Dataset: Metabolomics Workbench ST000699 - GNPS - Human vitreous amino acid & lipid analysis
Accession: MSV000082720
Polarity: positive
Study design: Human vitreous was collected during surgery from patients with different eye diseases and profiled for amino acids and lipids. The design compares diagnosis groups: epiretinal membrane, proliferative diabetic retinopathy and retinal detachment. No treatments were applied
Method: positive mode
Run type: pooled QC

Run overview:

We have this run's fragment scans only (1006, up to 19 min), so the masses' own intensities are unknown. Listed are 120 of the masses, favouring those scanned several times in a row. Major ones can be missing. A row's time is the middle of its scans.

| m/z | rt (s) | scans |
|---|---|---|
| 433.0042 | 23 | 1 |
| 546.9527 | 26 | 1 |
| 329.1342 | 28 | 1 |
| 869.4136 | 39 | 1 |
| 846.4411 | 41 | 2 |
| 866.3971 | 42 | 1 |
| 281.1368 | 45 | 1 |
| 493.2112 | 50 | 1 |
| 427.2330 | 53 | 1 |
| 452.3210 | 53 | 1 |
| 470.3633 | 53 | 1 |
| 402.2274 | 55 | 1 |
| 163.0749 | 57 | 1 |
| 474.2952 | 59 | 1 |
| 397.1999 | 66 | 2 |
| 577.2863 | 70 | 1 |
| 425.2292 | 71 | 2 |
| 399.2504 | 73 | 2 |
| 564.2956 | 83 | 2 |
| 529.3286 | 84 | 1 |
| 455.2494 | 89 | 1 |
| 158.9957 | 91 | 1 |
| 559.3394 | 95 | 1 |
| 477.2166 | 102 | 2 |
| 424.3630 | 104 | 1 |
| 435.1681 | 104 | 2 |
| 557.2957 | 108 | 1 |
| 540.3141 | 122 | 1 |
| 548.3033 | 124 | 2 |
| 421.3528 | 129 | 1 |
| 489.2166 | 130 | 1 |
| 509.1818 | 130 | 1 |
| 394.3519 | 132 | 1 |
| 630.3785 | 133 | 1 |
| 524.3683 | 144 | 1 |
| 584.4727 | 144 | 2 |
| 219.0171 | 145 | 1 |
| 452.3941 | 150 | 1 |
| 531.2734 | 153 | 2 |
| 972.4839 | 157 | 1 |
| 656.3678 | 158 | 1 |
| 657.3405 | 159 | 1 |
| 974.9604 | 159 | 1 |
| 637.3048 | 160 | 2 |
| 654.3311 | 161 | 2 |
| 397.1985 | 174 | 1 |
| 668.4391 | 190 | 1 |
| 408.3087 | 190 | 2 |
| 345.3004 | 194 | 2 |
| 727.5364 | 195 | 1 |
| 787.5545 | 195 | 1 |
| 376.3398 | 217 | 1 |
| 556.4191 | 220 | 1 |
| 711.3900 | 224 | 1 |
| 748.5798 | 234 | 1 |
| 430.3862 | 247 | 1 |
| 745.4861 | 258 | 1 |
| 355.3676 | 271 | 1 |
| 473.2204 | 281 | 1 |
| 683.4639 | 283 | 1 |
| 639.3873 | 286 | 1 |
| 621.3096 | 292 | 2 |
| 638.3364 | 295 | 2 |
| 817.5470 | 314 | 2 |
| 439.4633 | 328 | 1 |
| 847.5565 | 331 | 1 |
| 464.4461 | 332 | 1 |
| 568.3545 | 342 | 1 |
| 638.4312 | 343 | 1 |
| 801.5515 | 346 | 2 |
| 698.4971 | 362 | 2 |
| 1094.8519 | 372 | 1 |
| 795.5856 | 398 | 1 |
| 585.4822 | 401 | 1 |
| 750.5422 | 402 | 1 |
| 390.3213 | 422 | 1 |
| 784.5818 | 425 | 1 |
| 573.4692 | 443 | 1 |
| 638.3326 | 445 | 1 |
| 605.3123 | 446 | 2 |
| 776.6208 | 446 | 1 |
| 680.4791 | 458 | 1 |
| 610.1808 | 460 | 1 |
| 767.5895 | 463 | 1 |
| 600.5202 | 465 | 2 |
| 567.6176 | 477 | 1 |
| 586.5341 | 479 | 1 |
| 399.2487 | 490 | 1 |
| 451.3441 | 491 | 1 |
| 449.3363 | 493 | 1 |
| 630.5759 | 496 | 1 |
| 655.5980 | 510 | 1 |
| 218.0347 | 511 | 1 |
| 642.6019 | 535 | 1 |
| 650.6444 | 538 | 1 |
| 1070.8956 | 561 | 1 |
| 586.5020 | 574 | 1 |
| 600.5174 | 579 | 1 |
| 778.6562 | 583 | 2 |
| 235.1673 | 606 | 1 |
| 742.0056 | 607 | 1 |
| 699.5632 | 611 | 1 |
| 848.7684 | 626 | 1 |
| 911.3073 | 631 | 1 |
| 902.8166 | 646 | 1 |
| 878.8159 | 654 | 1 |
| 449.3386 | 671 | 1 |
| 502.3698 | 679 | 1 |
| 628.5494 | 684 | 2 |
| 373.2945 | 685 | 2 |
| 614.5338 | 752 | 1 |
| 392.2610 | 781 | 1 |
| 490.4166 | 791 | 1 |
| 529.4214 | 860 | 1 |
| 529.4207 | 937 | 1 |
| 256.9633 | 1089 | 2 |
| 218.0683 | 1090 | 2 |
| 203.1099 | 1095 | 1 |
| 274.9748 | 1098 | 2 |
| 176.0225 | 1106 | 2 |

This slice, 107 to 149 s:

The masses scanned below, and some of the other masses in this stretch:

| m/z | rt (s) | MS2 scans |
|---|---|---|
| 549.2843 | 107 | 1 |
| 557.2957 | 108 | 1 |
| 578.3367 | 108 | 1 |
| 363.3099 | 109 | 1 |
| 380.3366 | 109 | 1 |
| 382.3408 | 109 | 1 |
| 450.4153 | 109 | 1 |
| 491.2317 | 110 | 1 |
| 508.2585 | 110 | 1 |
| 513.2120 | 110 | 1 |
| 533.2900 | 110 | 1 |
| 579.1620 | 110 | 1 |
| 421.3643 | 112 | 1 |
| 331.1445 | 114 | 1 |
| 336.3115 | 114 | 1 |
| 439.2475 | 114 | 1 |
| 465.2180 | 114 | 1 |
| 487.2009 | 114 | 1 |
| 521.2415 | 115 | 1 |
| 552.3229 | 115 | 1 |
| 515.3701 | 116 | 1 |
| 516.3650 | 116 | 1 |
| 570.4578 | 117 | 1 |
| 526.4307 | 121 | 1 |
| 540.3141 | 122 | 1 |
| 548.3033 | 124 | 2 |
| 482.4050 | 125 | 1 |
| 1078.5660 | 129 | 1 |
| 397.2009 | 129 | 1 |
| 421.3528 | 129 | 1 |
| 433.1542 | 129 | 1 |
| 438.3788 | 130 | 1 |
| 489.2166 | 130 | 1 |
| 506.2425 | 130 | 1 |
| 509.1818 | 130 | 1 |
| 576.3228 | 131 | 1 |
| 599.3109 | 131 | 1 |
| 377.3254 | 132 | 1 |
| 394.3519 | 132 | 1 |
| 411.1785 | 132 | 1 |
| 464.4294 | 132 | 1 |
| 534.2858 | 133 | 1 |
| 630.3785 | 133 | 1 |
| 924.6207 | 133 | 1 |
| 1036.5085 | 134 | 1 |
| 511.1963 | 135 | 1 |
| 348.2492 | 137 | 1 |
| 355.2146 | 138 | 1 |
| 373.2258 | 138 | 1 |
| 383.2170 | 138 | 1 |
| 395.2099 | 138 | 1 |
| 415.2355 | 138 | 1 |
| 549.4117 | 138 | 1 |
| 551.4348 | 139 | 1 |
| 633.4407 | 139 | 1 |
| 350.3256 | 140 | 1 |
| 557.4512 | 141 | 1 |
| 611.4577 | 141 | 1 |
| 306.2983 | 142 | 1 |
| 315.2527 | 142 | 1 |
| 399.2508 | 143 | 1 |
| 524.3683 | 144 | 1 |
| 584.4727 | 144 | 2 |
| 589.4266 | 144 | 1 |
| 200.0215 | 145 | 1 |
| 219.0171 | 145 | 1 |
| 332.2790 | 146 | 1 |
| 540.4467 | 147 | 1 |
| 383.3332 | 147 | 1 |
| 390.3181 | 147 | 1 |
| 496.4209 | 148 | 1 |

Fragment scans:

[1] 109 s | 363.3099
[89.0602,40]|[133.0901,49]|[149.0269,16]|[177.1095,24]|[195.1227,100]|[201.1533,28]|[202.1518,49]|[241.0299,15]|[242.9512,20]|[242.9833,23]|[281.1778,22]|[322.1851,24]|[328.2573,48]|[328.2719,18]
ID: The ion is C20H43O5+. A better scan would help confirm this. Much of the strong signal is not assigned to this ion.

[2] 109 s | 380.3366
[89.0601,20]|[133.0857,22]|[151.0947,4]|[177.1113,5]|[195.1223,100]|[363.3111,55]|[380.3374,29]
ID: [M+NH4]+ of C20H42O5; probably 3,6,9,12-Tetraoxatetracosan-1-ol, CCCCCCCCCCCCOCCOCCOCCOCCO or a near isomer. Likely class: Organooxygen compounds.
Peak formulas, by exact mass: 380.3374 precursor | 363.3111 C20H43O5+ | 195.1223 C8H19O5+

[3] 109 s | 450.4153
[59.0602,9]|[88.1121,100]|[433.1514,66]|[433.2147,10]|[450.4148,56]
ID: Small ions: 88.1121 C5H14N+, 59.0602 C2H7N2+.

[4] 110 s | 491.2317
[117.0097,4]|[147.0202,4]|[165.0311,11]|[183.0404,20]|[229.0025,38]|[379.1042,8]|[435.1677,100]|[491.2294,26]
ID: Best ion formula, uncertain: C23H41O7P2+. Likely class: Benzene and substituted derivatives.
Peak formulas, by exact mass: 491.2294 precursor | 435.1677 C19H33O7P2+ | 229.0025 C5H11O6P2+ | 165.0311 C5H10O4P+ | 147.0202 C5H8O3P+

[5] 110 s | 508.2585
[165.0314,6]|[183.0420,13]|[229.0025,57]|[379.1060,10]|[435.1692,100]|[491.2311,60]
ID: Best ion formula, uncertain: C23H44NO7P2+.
Peak formulas, by exact mass: 491.2311 C23H41O7P2+ | 435.1692 C19H33O7P2+ | 379.1060 C15H25O7P2+ | 229.0025 C5H11O6P2+ | 165.0314 C5H10O4P+

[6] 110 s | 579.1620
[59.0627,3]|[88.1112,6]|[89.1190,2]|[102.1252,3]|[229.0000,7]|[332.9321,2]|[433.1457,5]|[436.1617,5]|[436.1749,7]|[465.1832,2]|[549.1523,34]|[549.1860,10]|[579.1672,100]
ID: Precursor loses CH2O to 549.1523. Small ions: 88.1112 C5H14N+.

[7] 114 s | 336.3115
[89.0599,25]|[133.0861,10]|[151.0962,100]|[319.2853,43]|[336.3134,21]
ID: [M+NH4]+ of C18H38O4; probably Triethylene Glycol Monododecyl Ether, CCCCCCCCCCCCOCCOCCOCCO or a near isomer. Likely class: Organooxygen compounds.
Peak formulas, by exact mass: 336.3134 precursor | 319.2853 C18H39O4+ | 151.0962 C6H15O4+

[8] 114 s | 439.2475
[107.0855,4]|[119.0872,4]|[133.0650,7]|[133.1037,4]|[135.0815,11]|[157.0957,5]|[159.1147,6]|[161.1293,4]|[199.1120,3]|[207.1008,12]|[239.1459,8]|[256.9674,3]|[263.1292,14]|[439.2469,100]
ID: Small ions: 135.0815 C9H11O+, 107.0855 C8H11+.

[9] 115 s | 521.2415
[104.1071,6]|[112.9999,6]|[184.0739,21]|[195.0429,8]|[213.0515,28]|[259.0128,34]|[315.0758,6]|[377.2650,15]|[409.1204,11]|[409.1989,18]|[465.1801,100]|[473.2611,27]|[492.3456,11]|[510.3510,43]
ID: Precursor loses C4H8 to 465.1801. Small ions: 104.1071 C5H14NO+.

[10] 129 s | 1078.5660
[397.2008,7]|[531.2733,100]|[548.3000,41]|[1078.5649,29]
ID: Best ion formula, uncertain: C66H80NO12+. Another ion of the same compound would help confirm this. Much of the strong signal is not assigned to this ion.

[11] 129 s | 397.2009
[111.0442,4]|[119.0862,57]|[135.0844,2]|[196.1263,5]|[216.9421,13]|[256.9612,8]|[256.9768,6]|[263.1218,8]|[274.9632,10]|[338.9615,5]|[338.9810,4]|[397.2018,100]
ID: Likely formula C24H28O5 ([M+H]+, ion C24H29O5+). A better scan would help confirm this.
Candidates for C24H30O6 [M+H-H2O]+, with the chance of each: Dimethyldibenzylidene sorbitol, Cc1ccc(C2OC3COC(c4ccc(C)c(C)c4)OC3C(C(O)CO)O2)cc1C 0.17 | Cc1ccc(C)c(C2OC3COC(c4cc(C)ccc4C)OC3C(C(O)CO)O2)c1 0.04 | none of these 0.79
Peak formulas, by exact mass: 397.2018 precursor | 119.0862 C9H11+ | 111.0442 C6H7O2+

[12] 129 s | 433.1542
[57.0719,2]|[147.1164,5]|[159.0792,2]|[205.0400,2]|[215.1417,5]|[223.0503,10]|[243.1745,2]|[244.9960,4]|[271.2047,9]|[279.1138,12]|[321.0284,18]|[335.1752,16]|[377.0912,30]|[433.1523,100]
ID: Precursor loses C4H8 to 377.0912. Small ions: 147.1164 C11H15+.

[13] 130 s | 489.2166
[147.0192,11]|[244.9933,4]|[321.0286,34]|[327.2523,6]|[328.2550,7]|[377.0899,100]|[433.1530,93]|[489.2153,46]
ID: Best ion formula, uncertain: C23H39O7P2+. Another ion of the same compound would help confirm this.
Peak formulas, by exact mass: 489.2153 precursor | 433.1530 C19H31O7P2+ | 377.0899 C15H23O7P2+ | 327.2523 C19H35O4+ | 321.0286 C11H15O7P2+

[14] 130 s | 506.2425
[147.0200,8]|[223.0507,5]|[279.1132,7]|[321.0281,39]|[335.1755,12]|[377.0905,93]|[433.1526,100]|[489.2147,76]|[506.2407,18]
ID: Likely formula C23H38O7P2 ([M+NH4]+, ion C23H42NO7P2+).
Candidates for C23H38O7P2 [M+NH4]+, with the chance of each: CC(C)(C)c1cc(C(C)(C)C)c(OP2OCC3(CO2)COP(=O)(O)OC3)c(C(C)(C)C)c1 (in silico) 0.18 | none of these 0.82
Peak formulas, by exact mass: 506.2407 precursor | 489.2147 C23H39O7P2+ | 433.1526 C19H31O7P2+ | 377.0905 C15H23O7P2+ | 321.0281 C11H15O7P2+ | 147.0200 C5H8O3P+

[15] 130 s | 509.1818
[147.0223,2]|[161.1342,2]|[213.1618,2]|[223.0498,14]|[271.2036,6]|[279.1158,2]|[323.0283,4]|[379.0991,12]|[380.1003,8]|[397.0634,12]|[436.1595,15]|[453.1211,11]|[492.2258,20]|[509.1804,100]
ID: Precursor loses C4H8 to 453.1211.

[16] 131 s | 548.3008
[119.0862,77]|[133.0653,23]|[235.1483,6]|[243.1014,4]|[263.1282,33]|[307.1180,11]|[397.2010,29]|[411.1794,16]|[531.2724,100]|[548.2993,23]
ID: Likely formula C33H38O6 ([M+NH4]+, ion C33H42NO6+).
Peak formulas, by exact mass: 548.2993 precursor | 531.2724 C33H39O6+ | 411.1794 C24H27O6+ | 397.2010 C24H29O5+ | 307.1180 C16H19O6+ | 263.1282 C15H19O4+ | 243.1014 C15H15O3+ | 235.1483 C18H19+ | 133.0653 C9H9O+ | 119.0862 C9H11+

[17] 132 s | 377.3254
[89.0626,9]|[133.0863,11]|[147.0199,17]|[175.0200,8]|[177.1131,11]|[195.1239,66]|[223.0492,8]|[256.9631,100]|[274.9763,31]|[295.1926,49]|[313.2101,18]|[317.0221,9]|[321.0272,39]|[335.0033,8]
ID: Likely formula C21H44O5 ([M+H]+, ion C21H45O5+).

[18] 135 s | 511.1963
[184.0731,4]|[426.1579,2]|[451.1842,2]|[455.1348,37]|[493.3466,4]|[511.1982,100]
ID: Appears at about the same time as scan 14, and the two masses fit one molecule, C23H38O7P2, as [M+NH4]+ there and [M+Na]+ here. That would make the ion C23H38NaO7P2+.
Peak formulas, by exact mass: 511.1982 precursor | 455.1348 C19H30NaO7P2+

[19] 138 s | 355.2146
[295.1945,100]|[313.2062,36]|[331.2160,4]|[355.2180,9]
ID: Precursor loses C2H2O to 313.2062, C2H4O2 to 295.1945.

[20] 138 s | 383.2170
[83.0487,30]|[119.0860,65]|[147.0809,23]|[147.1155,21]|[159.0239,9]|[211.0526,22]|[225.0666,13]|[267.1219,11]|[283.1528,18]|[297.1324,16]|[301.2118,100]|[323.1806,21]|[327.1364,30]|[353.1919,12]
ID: Small ions: 119.0860 C9H11+. Candidate ion formulas, none certain: C19H31N2O6+ 0.20.

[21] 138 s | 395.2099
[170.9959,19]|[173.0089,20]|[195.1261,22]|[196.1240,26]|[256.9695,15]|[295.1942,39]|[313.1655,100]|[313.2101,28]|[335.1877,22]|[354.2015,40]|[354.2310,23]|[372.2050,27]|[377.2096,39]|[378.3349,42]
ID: Precursor loses C2H4O2 to 335.1877. Small ions: 173.0089 C6H5O6+.

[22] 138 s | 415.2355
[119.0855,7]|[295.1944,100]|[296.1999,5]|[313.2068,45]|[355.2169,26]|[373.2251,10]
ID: Precursor loses C2H4O2 to 355.2169. Small ions: 119.0855 C9H11+.

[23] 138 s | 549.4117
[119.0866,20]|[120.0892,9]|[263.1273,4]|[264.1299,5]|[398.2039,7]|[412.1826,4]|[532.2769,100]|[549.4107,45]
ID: Best ion formula, uncertain: C31H58NaO6+. Much of the strong signal is not assigned to this ion.

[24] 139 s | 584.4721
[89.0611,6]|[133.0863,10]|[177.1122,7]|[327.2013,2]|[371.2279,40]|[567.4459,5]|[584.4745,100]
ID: Likely formula C30H62O9 ([M+NH4]+, ion C30H66NO9+).
Candidates for C30H62O9 [M+NH4]+, with the chance of each: CCCCCCCCCCCCCCOCCOCCOCCOCCOCCOCCOCCOCCO 0.43 | CCCCCCCCCCCCC(C)OCCOCCOCCOCCOCCOCCOCCOCCO (in silico) 0.05 | none of these 0.52
Peak formulas, by exact mass: 584.4745 precursor | 567.4459 C30H63O9+ | 371.2279 C16H35O9+ | 327.2013 C14H31O8+ | 177.1122 C8H17O4+ | 133.0863 C6H13O3+

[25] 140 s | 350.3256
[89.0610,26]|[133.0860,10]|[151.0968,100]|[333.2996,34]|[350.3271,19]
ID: Tentatively 2-[2-(2-tridecoxyethoxy)ethoxy]ethanol, CCCCCCCCCCCCCOCCOCCOCCO or a related isomer (C19H40O4, [M+NH4]+). Likely class: Organooxygen compounds.
Peak formulas, by exact mass: 350.3271 precursor | 333.2996 C19H41O4+ | 151.0968 C6H15O4+

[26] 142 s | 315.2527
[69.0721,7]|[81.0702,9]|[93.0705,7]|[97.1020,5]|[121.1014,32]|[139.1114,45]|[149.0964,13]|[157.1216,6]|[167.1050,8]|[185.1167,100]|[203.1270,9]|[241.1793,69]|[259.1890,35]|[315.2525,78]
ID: Level 2: Dibutyl sebacate | C18H34O4 | [M+H]+ | CCCCOC(=O)CCCCCCCCC(=O)OCCCC. Belongs to Fatty Acyls.
Peak formulas, by exact mass: 315.2525 precursor | 241.1793 C14H25O3+ (piece *C(=O)CCCCCCCCC(=O)OCCCC) | 185.1167 C10H17O3+ | 157.1216 C9H17O2+ (piece *CCCCC(=O)OCCCC) | 149.0964 C10H13O+ | 139.1114 C9H15O+ | 121.1014 C9H13+ | 97.1020 C7H13+ | 93.0705 C7H9+ | 81.0702 C6H9+

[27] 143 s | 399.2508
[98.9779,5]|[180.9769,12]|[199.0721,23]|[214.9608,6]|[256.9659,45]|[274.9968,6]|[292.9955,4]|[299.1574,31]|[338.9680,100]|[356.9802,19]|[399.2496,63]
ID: Best ion formula, uncertain: C18H40O7P+. Much of the strong signal is not assigned to this ion.

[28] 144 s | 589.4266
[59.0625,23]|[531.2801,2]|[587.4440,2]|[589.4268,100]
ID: Comes out with scan 24, and together they fit one molecule, C30H62O9, as [M+NH4]+ there and [M+Na]+ here. That would make the ion C30H62NaO9+.

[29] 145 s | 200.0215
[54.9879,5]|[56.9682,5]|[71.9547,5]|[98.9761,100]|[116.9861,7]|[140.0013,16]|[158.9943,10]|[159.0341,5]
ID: Probably not a sample metabolite as such: calcium adduct ion, CaC6H10NO4+.

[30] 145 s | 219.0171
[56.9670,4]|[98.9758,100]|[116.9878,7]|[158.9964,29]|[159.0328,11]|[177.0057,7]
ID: Likely metal adduct ion.

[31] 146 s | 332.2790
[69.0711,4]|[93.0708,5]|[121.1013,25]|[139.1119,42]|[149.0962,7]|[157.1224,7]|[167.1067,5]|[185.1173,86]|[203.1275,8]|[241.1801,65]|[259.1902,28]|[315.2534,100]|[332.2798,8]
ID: Comes out with scan 26, and together they fit one molecule, C18H34O4, as [M+H]+ there and [M+NH4]+ here. [M+NH4]+ of C18H34O4, probably Dibutyl sebacate, CCCCOC(=O)CCCCCCCCC(=O)OCCCC.
Candidates for C18H34O4 [M+NH4]+, with the chance of each: Dibutyl sebacate, CCCCOC(=O)CCCCCCCCC(=O)OCCCC 0.72 | 10-octoxy-10-oxodecanoic acid, CCCCCCCCOC(=O)CCCCCCCCC(=O)O 0.03 | CC(C)COC(=O)CC(C)CCC(C)CC(=O)OCC(C)C (in silico) 0.03 | none of these 0.22
Peak formulas, by exact mass: 332.2798 precursor | 315.2534 C18H35O4+ | 259.1902 C14H27O4+ (piece *OC(=O)CCCCCCCCC(=O)OCCCC) | 203.1275 C10H19O4+ | 167.1067 C10H15O2+ | 157.1224 C9H17O2+ (piece *CCCCC(=O)OCCCC) | 149.0962 C10H13O+ | 139.1119 C9H15O+ | 121.1013 C9H13+ | 93.0708 C7H9+

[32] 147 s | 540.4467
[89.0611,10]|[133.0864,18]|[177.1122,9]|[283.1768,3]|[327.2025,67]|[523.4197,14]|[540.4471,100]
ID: Likely formula C28H58O8 ([M+NH4]+, ion C28H62NO8+).
Candidates for C28H58O8 [M+NH4]+, with the chance of each: CCCCCCCCCCCCCCOCCOCCOCCOCCOCCOCCOCCO 0.26 | CCCCCCCCCCCCC(C)OCCOCCOCCOCCOCCOCCOCCO (in silico) 0.06 | none of these 0.68
Peak formulas, by exact mass: 540.4471 precursor | 523.4197 C28H59O8+ | 327.2025 C14H31O8+ | 283.1768 C12H27O7+

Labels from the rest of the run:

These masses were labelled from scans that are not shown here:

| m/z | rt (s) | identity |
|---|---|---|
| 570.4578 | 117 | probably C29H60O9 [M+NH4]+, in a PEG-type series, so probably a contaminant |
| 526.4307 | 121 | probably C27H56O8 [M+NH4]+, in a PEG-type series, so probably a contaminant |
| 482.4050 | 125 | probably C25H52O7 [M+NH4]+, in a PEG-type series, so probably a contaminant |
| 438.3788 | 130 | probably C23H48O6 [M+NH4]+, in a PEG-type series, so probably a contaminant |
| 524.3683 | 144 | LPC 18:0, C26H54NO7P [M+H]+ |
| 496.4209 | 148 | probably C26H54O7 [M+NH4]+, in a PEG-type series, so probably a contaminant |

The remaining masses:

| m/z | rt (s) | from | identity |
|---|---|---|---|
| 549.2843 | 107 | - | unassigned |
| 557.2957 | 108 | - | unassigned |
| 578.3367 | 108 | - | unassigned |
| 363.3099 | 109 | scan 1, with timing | probably [M+H]+ of the molecule that gives 380.3366 (likely 3,6,9,12-Tetraoxatetracosan-1-ol or an isomer), usually a lab contaminant |
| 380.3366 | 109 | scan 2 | likely 3,6,9,12-Tetraoxatetracosan-1-ol or an isomer, C20H42O5 [M+NH4]+, usually a lab contaminant |
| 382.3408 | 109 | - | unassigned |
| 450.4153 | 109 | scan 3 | unassigned |
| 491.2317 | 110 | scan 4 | tentatively C23H41O7P2+ |
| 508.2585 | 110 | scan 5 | tentatively C23H44NO7P2+ |
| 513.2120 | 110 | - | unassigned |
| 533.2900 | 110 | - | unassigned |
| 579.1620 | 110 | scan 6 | unassigned |
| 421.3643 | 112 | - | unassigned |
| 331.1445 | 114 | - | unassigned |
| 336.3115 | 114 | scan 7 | likely Triethylene Glycol Monododecyl Ether or an isomer, C18H38O4 [M+NH4]+, usually a lab contaminant |
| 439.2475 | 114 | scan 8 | unassigned |
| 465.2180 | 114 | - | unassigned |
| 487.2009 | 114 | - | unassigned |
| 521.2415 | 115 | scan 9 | unassigned |
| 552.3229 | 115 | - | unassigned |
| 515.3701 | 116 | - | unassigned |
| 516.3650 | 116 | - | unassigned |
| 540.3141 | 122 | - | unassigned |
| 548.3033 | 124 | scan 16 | probably C33H38O6 [M+NH4]+ |
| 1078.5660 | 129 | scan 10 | tentatively C66H80NO12+ (the spectrum may be mixed) |
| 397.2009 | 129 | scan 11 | probably C24H28O5 [M+H]+ |
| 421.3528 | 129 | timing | probably [M+H]+ of the molecule that gives 438.3788 (C23H48O6), in a PEG-type series, so probably a contaminant |
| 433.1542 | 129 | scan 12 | unassigned |
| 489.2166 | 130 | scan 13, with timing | probably [M+H]+ of the molecule that gives 506.2425 (C23H38O7P2) |
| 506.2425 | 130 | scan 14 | probably C23H38O7P2 [M+NH4]+ |
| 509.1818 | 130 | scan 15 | unassigned |
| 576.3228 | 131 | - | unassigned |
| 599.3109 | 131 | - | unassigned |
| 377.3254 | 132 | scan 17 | probably C21H44O5 [M+H]+ |
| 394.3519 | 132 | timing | probably [M+NH4]+ of the molecule that gives 377.3254 (C21H44O5) |
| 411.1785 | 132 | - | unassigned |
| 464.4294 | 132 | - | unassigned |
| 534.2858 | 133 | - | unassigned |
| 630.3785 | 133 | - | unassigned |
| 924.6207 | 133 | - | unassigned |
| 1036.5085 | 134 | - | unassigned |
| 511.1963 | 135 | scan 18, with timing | probably [M+Na]+ of the molecule that gives 506.2425 (C23H38O7P2) |
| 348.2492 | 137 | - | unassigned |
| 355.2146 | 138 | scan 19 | unassigned |
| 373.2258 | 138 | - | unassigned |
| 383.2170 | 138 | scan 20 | unassigned |
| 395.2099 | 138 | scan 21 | unassigned |
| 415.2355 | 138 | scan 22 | unassigned |
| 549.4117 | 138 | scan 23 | tentatively C31H58NaO6+ (the spectrum may be mixed) |
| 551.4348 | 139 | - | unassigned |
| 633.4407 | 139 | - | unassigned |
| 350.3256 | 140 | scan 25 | tentatively 2-[2-(2-tridecoxyethoxy)ethoxy]ethanol or an isomer, C19H40O4 [M+NH4]+, usually a lab contaminant |
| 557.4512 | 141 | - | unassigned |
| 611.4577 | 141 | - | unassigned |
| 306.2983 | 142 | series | likely an ethoxylated polymer, one of a series 44.026 Da apart in neutral mass |
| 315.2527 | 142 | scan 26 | putatively Dibutyl sebacate, C18H34O4 [M+H]+, usually a lab contaminant |
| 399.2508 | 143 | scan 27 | tentatively C18H40O7P+ (the spectrum may be mixed) |
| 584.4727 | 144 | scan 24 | probably C30H62O9 [M+NH4]+, in a PEG-type series, so probably a contaminant |
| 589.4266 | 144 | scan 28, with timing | probably [M+Na]+ of the molecule that gives 584.4727 (C30H62O9), in a PEG-type series, so probably a contaminant |
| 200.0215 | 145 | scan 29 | probably a calcium adduct ion |
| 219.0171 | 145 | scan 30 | probably a metal adduct ion |
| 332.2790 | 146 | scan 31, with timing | probably [M+NH4]+ of the molecule that gives 315.2527 (putatively Dibutyl sebacate), usually a lab contaminant |
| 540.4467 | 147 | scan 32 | probably C28H58O8 [M+NH4]+, in a PEG-type series, so probably a contaminant |
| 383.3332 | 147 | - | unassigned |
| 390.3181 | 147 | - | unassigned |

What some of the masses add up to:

- At 109 s, 2 masses probably come from one molecule, likely 3,6,9,12-Tetraoxatetracosan-1-ol or an isomer (C20H42O5), usually a lab contaminant: 380.3366 [M+NH4]+ and 363.3099 [M+H]+.
- At 130 s, 2 masses probably come from one molecule, C23H48O6, in a PEG-type series, so probably a contaminant: 438.3788 [M+NH4]+ and 421.3528 [M+H]+.
- At 130 s, 3 masses probably come from one molecule, C23H38O7P2: 506.2425 [M+NH4]+, 489.2166 [M+H]+ and 511.1963 [M+Na]+.
- At 132 s, 2 masses probably come from one molecule, C21H44O5: 377.3254 [M+H]+ and 394.3519 [M+NH4]+.
- At 142 s, 2 masses probably come from one molecule, putatively Dibutyl sebacate (C18H34O4), usually a lab contaminant: 315.2527 [M+H]+ and 332.2790 [M+NH4]+.
- At 144 s, 2 masses probably come from one molecule, C30H62O9, in a PEG-type series, so probably a contaminant: 584.4727 [M+NH4]+ and 589.4266 [M+Na]+.